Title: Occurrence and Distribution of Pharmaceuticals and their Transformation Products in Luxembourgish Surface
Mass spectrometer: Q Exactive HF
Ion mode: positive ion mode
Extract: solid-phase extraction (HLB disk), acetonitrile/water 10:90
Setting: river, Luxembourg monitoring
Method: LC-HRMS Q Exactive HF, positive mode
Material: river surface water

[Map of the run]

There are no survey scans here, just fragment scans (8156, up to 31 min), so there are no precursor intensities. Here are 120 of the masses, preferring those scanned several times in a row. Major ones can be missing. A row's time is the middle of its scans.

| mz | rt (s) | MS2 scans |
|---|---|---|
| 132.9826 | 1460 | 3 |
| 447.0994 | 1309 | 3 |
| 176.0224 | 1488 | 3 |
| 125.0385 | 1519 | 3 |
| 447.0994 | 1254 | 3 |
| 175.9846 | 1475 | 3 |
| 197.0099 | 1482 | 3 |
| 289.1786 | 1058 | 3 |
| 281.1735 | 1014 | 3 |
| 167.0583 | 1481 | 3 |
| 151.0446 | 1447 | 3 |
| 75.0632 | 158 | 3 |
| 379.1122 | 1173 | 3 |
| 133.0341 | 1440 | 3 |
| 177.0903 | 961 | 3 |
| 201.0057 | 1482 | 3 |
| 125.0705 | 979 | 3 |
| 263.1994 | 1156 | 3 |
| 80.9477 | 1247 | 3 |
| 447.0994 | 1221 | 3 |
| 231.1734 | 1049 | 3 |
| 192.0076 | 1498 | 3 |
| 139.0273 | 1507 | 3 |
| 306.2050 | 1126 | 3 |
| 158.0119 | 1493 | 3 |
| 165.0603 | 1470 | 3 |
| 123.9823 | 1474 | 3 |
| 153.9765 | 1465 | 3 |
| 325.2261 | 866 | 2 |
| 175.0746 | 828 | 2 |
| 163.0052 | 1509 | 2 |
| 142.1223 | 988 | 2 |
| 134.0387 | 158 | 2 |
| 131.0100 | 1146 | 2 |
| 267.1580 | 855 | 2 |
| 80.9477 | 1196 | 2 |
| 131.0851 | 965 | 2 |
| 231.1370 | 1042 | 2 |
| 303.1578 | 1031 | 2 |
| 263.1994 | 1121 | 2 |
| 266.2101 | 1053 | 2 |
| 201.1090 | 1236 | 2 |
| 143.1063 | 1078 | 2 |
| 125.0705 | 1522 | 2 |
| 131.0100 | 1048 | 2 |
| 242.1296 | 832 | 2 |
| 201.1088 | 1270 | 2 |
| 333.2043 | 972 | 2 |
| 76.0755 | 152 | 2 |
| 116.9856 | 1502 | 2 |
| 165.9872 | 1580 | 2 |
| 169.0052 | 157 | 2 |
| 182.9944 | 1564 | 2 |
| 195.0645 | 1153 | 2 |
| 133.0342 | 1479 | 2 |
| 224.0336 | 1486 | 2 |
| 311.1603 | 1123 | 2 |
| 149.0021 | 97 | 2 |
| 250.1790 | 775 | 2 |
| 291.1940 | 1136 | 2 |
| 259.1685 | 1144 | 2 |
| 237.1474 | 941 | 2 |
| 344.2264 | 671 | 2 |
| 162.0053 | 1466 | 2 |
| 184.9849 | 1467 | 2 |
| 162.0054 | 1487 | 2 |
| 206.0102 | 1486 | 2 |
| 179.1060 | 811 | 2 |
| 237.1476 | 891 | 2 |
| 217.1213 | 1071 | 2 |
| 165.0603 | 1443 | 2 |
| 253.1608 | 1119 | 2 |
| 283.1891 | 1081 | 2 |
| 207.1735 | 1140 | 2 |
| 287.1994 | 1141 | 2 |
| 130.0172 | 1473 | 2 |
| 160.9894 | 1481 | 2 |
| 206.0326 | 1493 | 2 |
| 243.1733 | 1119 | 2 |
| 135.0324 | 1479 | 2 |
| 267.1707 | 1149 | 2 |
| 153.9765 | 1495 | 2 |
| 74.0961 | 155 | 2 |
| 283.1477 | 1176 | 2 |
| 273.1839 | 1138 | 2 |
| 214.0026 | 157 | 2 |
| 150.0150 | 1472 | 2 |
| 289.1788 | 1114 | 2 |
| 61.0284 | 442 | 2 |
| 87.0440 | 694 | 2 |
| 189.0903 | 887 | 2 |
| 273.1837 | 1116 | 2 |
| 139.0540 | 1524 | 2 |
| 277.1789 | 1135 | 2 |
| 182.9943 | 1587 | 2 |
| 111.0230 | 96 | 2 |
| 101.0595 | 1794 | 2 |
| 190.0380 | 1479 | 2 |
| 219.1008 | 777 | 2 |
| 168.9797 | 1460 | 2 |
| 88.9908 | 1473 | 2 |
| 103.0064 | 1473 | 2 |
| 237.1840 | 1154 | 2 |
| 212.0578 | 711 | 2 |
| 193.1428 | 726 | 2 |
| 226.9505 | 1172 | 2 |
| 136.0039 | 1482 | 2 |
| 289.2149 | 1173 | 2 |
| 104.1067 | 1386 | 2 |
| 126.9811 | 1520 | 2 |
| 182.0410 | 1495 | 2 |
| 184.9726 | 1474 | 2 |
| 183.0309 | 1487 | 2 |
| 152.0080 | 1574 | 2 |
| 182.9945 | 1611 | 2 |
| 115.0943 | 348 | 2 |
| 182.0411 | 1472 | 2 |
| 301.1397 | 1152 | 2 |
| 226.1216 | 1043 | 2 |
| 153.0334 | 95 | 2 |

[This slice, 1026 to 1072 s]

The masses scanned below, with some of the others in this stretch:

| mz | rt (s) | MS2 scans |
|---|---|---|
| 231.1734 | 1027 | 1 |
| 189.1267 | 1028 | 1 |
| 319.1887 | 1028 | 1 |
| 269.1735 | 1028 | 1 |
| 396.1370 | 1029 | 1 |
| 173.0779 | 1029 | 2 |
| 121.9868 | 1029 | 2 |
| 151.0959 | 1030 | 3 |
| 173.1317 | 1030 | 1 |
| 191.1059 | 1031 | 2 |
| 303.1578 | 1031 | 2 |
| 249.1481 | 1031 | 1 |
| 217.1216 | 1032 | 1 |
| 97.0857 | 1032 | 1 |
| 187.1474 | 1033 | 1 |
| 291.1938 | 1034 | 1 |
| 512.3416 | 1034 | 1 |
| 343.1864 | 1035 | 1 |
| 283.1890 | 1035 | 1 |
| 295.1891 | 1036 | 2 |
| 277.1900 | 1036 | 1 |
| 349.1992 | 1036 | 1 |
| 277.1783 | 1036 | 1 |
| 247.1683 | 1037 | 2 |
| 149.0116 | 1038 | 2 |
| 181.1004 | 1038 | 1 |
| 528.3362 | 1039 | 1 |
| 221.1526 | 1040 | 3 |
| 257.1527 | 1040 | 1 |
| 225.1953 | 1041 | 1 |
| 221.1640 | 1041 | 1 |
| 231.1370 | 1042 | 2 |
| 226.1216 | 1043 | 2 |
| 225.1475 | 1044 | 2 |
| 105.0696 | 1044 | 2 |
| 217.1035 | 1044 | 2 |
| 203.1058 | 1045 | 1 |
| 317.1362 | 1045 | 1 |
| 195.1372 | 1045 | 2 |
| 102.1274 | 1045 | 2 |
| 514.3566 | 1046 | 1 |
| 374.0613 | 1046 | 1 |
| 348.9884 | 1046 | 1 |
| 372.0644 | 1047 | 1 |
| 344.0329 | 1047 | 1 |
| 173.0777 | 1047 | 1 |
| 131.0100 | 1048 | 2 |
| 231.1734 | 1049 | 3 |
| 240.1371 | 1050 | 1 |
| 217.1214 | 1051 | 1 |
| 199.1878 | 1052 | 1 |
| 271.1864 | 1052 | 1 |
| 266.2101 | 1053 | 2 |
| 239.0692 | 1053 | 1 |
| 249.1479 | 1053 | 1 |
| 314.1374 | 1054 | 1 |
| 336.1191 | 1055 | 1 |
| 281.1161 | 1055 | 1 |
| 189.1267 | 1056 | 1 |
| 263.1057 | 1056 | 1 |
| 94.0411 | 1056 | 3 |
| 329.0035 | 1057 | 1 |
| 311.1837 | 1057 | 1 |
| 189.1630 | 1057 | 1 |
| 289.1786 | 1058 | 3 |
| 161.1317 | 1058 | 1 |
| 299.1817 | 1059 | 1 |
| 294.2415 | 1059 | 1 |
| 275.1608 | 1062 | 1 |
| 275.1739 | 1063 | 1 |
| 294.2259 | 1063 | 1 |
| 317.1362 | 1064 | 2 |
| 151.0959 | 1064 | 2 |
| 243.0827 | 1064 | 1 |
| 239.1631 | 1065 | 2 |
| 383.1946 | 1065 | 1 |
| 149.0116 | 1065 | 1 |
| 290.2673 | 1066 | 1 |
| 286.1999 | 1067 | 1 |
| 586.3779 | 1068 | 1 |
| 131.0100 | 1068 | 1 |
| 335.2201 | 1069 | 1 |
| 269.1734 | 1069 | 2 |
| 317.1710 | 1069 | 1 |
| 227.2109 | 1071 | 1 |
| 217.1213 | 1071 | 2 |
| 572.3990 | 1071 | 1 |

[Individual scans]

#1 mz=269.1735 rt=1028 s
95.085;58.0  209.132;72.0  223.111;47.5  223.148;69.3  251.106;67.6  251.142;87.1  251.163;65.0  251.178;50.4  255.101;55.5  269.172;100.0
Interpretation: Tentative composition C15H25O4+.

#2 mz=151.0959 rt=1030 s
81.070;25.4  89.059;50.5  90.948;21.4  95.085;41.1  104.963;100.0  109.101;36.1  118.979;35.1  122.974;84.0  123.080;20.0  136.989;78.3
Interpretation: Ion C6H15O4+, likely [M+H]+ of C6H14O4; structure open. Some main peaks are unassigned, so the spectrum may be mixed.

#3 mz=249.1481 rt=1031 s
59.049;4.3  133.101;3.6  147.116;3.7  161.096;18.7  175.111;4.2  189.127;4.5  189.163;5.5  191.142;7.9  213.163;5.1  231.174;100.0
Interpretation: Ion C15H21O3+, likely [M+H]+ of C15H20O3; structure open. Some main peaks are unassigned, so the spectrum may be mixed.

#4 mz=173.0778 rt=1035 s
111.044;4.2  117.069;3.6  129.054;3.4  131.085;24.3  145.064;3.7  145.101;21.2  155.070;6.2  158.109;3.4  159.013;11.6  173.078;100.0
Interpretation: Tentative composition C6H14NaO4+. Another ion of the same compound would help confirm this.

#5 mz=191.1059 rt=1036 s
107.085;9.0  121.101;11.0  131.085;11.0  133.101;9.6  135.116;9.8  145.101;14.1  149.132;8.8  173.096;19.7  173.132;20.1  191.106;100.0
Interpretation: Ion C12H15O2+, likely [M+H]+ of C12H14O2; structure open. Estimated probability 0.75.
Structure candidates for C12H14O2 [M+H]+, most likely first:
Ligustilide, CCCC=C1OC(=O)C2=C1CCC=C2 (0.36)
other (0.64)
Peak assignments:
107.085 = C8H11+ (C4H4O2 lost)
121.101 = C9H13+ (C3H2O2 lost)
131.085 = C10H11+ (C2H4O2 lost)
133.101 = C10H13+ (C2H2O2 lost)
135.116 = C10H15+ (C2O2 lost)
145.101 = C11H13+ (CH2O2 lost)
173.096 = C12H13O+ (H2O lost)
191.106 = C12H15O2+ precursor

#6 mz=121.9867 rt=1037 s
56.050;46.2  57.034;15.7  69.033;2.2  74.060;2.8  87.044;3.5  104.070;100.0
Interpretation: Likely inorganic or metal-containing ion. A better scan would help confirm this. Estimated probability 0.74.

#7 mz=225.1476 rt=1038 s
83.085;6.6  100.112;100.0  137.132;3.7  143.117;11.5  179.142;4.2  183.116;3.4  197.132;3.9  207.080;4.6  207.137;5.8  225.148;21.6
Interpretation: Tentative composition C13H21O3+. A better scan would help confirm this.

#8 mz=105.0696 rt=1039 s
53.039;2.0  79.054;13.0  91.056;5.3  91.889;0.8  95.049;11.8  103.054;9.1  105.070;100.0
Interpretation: Composition C8H9+; not identified further.

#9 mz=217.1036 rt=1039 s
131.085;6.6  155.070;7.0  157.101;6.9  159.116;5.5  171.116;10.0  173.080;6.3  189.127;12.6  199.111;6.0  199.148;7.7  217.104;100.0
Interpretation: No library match. Formula: undetermined. By mass alone: 171.116 C13H15+, 159.116 C12H15+, 157.101 C12H13+, 131.085 C10H11+.

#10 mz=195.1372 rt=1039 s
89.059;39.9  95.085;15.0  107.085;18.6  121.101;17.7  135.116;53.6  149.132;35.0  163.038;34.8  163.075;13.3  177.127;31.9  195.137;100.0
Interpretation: Ion C12H19O2+, likely [M+H]+ of C12H18O2; structure open. Estimated probability 0.90.
Peak assignments:
95.085 = C7H11+
107.085 = C8H11+ (C4H8O2 lost)
121.101 = C9H13+ (C3H6O2 lost)
135.116 = C10H15+ (C2H4O2 lost)
149.132 = C11H17+ (CH2O2 lost)
177.127 = C12H17O+ (H2O lost)
195.137 = C12H19O2+ precursor

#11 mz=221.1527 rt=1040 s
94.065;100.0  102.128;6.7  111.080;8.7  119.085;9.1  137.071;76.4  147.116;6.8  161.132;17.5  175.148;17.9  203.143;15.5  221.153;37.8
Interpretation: Composition C14H21O2+; not identified further.

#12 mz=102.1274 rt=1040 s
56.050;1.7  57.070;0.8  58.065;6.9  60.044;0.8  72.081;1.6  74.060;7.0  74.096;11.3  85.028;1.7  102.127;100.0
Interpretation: Tentatively Triethylamine, CCN(CC)CC (C6H15N, [M+H]+). Estimated probability 0.56. Class: Organonitrogen compounds.
Structure candidates for C6H15N [M+H]+, most likely first:
Triethylamine, CCN(CC)CC (0.56)
other (0.44)
Peak assignments:
57.070 = C4H9+ (C2H7N lost)
58.065 = C3H8N+ (C3H8 lost)
72.081 = C4H10N+ (C2H6 lost)
74.096 = C4H12N+ (C2H4 lost)
102.127 = C6H16N+ precursor

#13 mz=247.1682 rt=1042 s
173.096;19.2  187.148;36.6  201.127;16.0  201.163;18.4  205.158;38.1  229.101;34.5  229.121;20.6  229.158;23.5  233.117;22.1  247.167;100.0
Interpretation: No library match. Formula: undetermined. Mass differences fit H2O to 229.158, C2H2O to 205.158, CH2O2 to 201.163, C2H4O2 to 187.148.

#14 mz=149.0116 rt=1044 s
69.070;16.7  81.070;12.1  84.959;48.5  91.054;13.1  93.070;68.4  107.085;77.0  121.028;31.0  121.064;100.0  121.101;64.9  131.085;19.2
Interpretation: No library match. Formula: undetermined.

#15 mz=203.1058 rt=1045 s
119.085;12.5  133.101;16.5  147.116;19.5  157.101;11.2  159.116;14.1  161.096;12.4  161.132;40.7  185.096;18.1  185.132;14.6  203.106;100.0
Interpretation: Composition C13H15O2+; not identified further. Estimated probability 0.99.
Peak assignments:
119.085 = C9H11+ (C4H4O2 lost)
133.101 = C10H13+ (C3H2O2 lost)
147.116 = C11H15+ (C2O2 lost)
157.101 = C12H13+ (CH2O2 lost)
159.116 = C12H15+ (CO2 lost)
161.096 = C11H13O+ (C2H2O lost)
185.096 = C13H13O+ (H2O lost)
203.106 = C13H15O2+ precursor

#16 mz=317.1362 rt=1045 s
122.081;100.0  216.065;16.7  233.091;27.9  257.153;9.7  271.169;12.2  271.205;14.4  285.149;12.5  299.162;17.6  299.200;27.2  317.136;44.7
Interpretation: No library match. Formula: undetermined. By mass alone: 122.081 C4H12NO3+.

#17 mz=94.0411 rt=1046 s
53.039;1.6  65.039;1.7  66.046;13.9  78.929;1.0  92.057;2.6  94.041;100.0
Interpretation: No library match. Formula: undetermined. Mass differences fit CO to 66.046. By mass alone: 65.039 C5H5+, 53.039 C4H5+.

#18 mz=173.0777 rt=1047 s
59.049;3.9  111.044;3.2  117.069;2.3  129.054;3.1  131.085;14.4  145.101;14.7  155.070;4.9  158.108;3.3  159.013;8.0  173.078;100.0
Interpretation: Tentative composition C6H14NaO4+. Another ion of the same compound would help confirm this.

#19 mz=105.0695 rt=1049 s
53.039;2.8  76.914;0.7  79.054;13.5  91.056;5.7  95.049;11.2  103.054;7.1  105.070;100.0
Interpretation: Composition C8H9+; not identified further.

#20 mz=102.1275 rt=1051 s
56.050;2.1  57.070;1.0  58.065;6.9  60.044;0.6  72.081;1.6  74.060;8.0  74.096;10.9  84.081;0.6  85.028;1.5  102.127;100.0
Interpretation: Tentatively Triethylamine, CCN(CC)CC (C6H15N, [M+H]+). Estimated probability 0.56. Class: Organonitrogen compounds.
Structure candidates for C6H15N [M+H]+, most likely first:
Triethylamine, CCN(CC)CC (0.56)
other (0.44)
Peak assignments:
57.070 = C4H9+ (C2H7N lost)
58.065 = C3H8N+ (C3H8 lost)
72.081 = C4H10N+ (C2H6 lost)
74.096 = C4H12N+ (C2H4 lost)
102.127 = C6H16N+ precursor

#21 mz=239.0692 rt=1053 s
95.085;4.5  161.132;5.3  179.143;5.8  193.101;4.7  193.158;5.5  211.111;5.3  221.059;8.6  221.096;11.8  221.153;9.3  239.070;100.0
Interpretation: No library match. Formula: undetermined. Mass differences fit H2O to 221.059. By mass alone: 95.085 C7H11+.

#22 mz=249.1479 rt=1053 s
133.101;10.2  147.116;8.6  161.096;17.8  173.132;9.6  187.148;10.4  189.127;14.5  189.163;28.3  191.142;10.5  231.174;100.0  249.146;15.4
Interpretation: Ion C15H21O3+, likely [M+H]+ of C15H20O3; structure open.

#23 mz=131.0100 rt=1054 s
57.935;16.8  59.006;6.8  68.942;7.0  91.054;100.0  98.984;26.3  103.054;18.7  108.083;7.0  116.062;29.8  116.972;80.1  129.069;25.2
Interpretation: Likely inorganic or metal-containing ion. A better scan would help confirm this. Estimated probability 0.78.

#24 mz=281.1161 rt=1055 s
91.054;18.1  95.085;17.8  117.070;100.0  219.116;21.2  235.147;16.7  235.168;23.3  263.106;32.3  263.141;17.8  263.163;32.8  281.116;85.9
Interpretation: Composition C18H17O3+; not identified further.

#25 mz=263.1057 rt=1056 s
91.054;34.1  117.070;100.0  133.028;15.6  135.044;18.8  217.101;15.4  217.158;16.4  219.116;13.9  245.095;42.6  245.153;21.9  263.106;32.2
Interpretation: Tentative composition C18H15O2+. Estimated probability 0.90.
Peak assignments:
91.054 = C7H7+
117.070 = C9H9+
133.028 = C8H5O2+
135.044 = C8H7O2+
217.101 = C17H13+ (CH2O2 lost)
219.116 = C17H15+ (CO2 lost)
245.095 = C18H13O+ (H2O lost)
263.106 = C18H15O2+ precursor

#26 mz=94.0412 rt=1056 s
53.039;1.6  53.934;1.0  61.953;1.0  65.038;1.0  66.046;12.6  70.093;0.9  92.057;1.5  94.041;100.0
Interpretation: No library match. Formula: undetermined. Mass differences fit CO to 66.046. By mass alone: 65.038 C5H5+, 53.039 C4H5+.

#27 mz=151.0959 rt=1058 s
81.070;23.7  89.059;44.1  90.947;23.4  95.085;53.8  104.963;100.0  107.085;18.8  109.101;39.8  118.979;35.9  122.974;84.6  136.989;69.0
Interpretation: Ion C6H15O4+, likely [M+H]+ of C6H14O4; structure open. Some main peaks are unassigned, so the spectrum may be mixed.

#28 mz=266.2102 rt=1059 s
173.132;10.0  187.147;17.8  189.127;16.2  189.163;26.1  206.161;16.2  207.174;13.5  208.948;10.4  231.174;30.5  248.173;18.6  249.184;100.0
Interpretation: Ion C16H28NO2+, likely [M+NH4]+ of C16H24O2; structure open. Estimated probability 0.84.
Peak assignments:
173.132 = C13H17+
187.147 = C14H19+
189.127 = C13H17O+
189.163 = C14H21+ (C2H7NO2 lost)
207.174 = C14H23O+ (C2H5NO lost)
231.174 = C16H23O+ (H2O + NH3 lost)
249.184 = C16H25O2+ (NH3 lost)

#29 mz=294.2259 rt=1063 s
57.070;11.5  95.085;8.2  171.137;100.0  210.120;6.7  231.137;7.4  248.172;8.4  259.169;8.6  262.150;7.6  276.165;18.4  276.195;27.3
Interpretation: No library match. Formula: undetermined. By mass alone: 95.085 C7H11+, 57.070 C4H9+.

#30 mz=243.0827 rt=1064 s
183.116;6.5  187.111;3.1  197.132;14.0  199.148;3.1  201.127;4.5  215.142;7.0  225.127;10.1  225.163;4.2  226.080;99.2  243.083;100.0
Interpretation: Ion C15H15OS+, likely [M+H]+ of C15H14OS; structure open. Estimated probability 0.86.
Structure candidates for C15H14OS [M+H]+, most likely first:
9,9-dimethylthioxanthene 10-oxide, CC1(C)c2ccccc2S(=O)c2ccccc21 (0.10)
2,7-dimethyl-9H-thioxanthene 10-oxide, Cc1ccc2c(c1)Cc1cc(C)ccc1S2=O (0.07)
2-ethyl-8-methyldibenzothiophene 5-oxide, CCc1ccc2c(c1)-c1cc(C)ccc1S2=O (0.04)
1,2-dimethyl-9H-thioxanthene 10-oxide, Cc1ccc2c(c1C)Cc1ccccc1S2=O (0.04)
other (0.75)
Peak assignments:
183.116 = C14H15+ (COS lost)
226.080 = C15H14S+•
243.083 = C15H15OS+ precursor

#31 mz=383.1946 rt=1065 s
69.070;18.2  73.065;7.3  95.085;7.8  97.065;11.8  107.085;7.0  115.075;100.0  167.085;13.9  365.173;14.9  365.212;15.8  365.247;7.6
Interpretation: Tentative composition C22H27N2O4+. Estimated probability 0.51.
Structure candidates for C22H23NO4 [M+NH4]+, most likely first:
N#CC(C(=O)OCCCCCC(=O)O)C(c1ccccc1)c1ccccc1 (in silico) (0.12)
other (0.88)
Peak assignments:
69.070 = C5H9+
73.065 = C4H9O+
95.085 = C7H11+
97.065 = C6H9O+
107.085 = C8H11+
115.075 = C6H11O2+
167.085 = C13H11+

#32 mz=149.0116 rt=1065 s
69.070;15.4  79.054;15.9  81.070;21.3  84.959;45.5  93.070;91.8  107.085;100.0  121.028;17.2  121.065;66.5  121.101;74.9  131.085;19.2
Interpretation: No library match. Formula: undetermined.

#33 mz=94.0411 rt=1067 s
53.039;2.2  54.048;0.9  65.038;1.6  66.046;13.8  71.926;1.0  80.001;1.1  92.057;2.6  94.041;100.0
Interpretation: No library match. Formula: undetermined. Mass differences fit CO to 66.046. By mass alone: 65.038 C5H5+, 53.039 C4H5+.

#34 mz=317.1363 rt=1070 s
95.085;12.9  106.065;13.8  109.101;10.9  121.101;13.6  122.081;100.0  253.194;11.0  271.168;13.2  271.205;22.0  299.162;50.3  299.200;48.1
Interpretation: Tentative composition C16H22NaO5+. Another ion of the same compound would help confirm this.

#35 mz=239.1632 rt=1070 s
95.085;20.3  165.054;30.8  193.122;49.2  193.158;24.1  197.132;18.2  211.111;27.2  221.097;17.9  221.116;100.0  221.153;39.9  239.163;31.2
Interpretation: Composition C14H23O3+; not identified further. Estimated probability 0.96.
Peak assignments:
95.085 = C7H11+
193.122 = C12H17O2+ (C2H6O lost)
193.158 = C13H21O+ (CH2O2 lost)
221.153 = C14H21O2+ (H2O lost)
239.163 = C14H23O3+ precursor

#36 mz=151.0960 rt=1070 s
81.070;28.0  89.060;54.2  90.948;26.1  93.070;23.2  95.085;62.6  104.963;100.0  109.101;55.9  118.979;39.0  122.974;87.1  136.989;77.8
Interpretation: Ion C6H15O4+, likely [M+H]+ of C6H14O4; structure open. Some main peaks are unassigned, so the spectrum may be mixed.

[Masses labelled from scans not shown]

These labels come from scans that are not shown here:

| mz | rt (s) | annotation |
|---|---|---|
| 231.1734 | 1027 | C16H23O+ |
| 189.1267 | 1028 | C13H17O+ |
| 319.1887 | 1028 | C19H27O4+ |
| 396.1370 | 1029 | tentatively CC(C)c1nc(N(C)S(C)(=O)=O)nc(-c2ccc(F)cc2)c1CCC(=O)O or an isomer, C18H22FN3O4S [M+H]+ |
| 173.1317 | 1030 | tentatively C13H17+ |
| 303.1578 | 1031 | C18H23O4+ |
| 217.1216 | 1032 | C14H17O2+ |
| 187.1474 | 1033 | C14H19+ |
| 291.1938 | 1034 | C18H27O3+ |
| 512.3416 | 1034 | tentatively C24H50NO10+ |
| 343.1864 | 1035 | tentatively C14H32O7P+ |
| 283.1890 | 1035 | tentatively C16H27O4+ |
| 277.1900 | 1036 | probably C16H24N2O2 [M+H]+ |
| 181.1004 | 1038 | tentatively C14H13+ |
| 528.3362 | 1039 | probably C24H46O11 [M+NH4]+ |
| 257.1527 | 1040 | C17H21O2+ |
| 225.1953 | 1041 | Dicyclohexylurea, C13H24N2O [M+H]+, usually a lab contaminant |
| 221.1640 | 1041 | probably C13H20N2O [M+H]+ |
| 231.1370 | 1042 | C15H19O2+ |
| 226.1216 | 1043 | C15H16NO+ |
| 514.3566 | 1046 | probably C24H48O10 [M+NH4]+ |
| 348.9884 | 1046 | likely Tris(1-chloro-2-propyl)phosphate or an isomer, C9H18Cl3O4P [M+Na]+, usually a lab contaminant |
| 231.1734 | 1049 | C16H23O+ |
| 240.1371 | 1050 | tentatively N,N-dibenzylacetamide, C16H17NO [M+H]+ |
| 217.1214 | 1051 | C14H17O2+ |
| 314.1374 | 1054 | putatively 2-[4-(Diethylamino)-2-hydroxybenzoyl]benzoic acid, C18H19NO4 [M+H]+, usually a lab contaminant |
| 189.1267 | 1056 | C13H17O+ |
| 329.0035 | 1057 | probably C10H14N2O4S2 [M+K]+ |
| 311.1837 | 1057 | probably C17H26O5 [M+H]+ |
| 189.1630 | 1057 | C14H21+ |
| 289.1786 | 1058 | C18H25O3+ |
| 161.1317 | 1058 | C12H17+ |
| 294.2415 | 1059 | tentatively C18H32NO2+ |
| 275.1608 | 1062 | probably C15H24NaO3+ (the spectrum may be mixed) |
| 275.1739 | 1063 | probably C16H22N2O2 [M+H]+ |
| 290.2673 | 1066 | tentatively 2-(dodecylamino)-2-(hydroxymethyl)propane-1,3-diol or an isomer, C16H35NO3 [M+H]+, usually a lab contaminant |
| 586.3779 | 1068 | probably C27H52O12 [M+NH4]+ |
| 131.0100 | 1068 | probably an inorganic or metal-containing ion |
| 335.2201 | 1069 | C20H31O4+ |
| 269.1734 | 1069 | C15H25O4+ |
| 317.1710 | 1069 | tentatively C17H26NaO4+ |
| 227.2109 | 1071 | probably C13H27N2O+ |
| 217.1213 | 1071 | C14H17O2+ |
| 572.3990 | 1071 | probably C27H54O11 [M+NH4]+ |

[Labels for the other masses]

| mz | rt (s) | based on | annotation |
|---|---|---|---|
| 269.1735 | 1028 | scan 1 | tentatively C15H25O4+ |
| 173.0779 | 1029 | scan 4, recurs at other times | tentatively C6H14NaO4+ (perhaps background, or a peak's tail) |
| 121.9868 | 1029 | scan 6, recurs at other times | probably an inorganic or metal-containing ion (perhaps background, or a peak's tail) |
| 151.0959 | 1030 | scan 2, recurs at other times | probably C6H14O4 [M+H]+ (the spectrum may be mixed) (perhaps background, or a peak's tail) |
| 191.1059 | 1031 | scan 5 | probably C12H14O2 [M+H]+ |
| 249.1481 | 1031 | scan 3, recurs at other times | probably C15H20O3 [M+H]+ (the spectrum may be mixed) (perhaps background, or a peak's tail) |
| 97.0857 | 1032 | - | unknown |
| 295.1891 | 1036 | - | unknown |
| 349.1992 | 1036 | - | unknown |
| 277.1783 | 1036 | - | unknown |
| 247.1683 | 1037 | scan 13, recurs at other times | unknown (perhaps background, or a peak's tail) |
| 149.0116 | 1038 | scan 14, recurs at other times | unknown (perhaps background, or a peak's tail) |
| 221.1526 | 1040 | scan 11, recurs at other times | probably C14H21O2+ (perhaps background, or a peak's tail) |
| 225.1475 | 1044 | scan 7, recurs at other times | tentatively C13H21O3+ (perhaps background, or a peak's tail) |
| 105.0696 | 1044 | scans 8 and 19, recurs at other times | probably C8H9+ (perhaps background, or a peak's tail) |
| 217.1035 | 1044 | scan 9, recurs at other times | unknown (perhaps background, or a peak's tail) |
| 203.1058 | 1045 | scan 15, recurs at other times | C13H15O2+ (perhaps background, or a peak's tail) |
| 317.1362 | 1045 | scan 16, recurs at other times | unknown (perhaps background, or a peak's tail) |
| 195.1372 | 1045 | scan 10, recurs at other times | probably C12H18O2 [M+H]+ (perhaps background, or a peak's tail) |
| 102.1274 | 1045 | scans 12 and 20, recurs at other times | tentatively Triethylamine, C6H15N [M+H]+, usually a lab contaminant (perhaps background, or a peak's tail) |
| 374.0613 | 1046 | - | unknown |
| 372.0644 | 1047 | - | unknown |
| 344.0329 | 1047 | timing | probably [M+NH4]+ of the molecule that gives 348.9884 (likely Tris(1-chloro-2-propyl)phosphate or an isomer), usually a lab contaminant |
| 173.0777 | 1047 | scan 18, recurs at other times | tentatively C6H14NaO4+ (perhaps background, or a peak's tail) |
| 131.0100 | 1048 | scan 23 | probably an inorganic or metal-containing ion |
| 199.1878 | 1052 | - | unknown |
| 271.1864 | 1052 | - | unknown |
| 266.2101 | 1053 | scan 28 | probably C16H24O2 [M+NH4]+ |
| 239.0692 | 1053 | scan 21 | unknown |
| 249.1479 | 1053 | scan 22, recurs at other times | probably C15H20O3 [M+H]+ (perhaps background, or a peak's tail) |
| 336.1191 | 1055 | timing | probably [M+Na]+ of the molecule that gives 314.1374 (C18H19NO4), usually a lab contaminant |
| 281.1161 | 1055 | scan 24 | probably C18H17O3+ |
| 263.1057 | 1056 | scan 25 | tentatively C18H15O2+ |
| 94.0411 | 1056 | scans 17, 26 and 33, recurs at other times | unknown (perhaps background, or a peak's tail) |
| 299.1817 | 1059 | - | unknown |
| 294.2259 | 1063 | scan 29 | unknown |
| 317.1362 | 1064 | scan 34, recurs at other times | tentatively C16H22NaO5+ (perhaps background, or a peak's tail) |
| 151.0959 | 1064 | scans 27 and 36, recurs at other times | probably C6H14O4 [M+H]+ (the spectrum may be mixed) (perhaps background, or a peak's tail) |
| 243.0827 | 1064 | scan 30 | probably C15H14OS [M+H]+ |
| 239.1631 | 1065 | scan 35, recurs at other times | C14H23O3+ (perhaps background, or a peak's tail) |
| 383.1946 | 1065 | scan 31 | tentatively C22H27N2O4+ |
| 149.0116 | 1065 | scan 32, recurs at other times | unknown (perhaps background, or a peak's tail) |
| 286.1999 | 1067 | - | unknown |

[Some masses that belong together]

- At 1046 s, 2 masses probably come from one molecule, likely Tris(1-chloro-2-propyl)phosphate or an isomer (C9H18Cl3O4P), usually a lab contaminant: 348.9884 [M+Na]+ and 344.0329 [M+NH4]+.
- At 1054 s, 2 masses probably come from one molecule, putatively 2-[4-(Diethylamino)-2-hydroxybenzoyl]benzoic acid (C18H19NO4), usually a lab contaminant: 314.1374 [M+H]+ and 336.1191 [M+Na]+.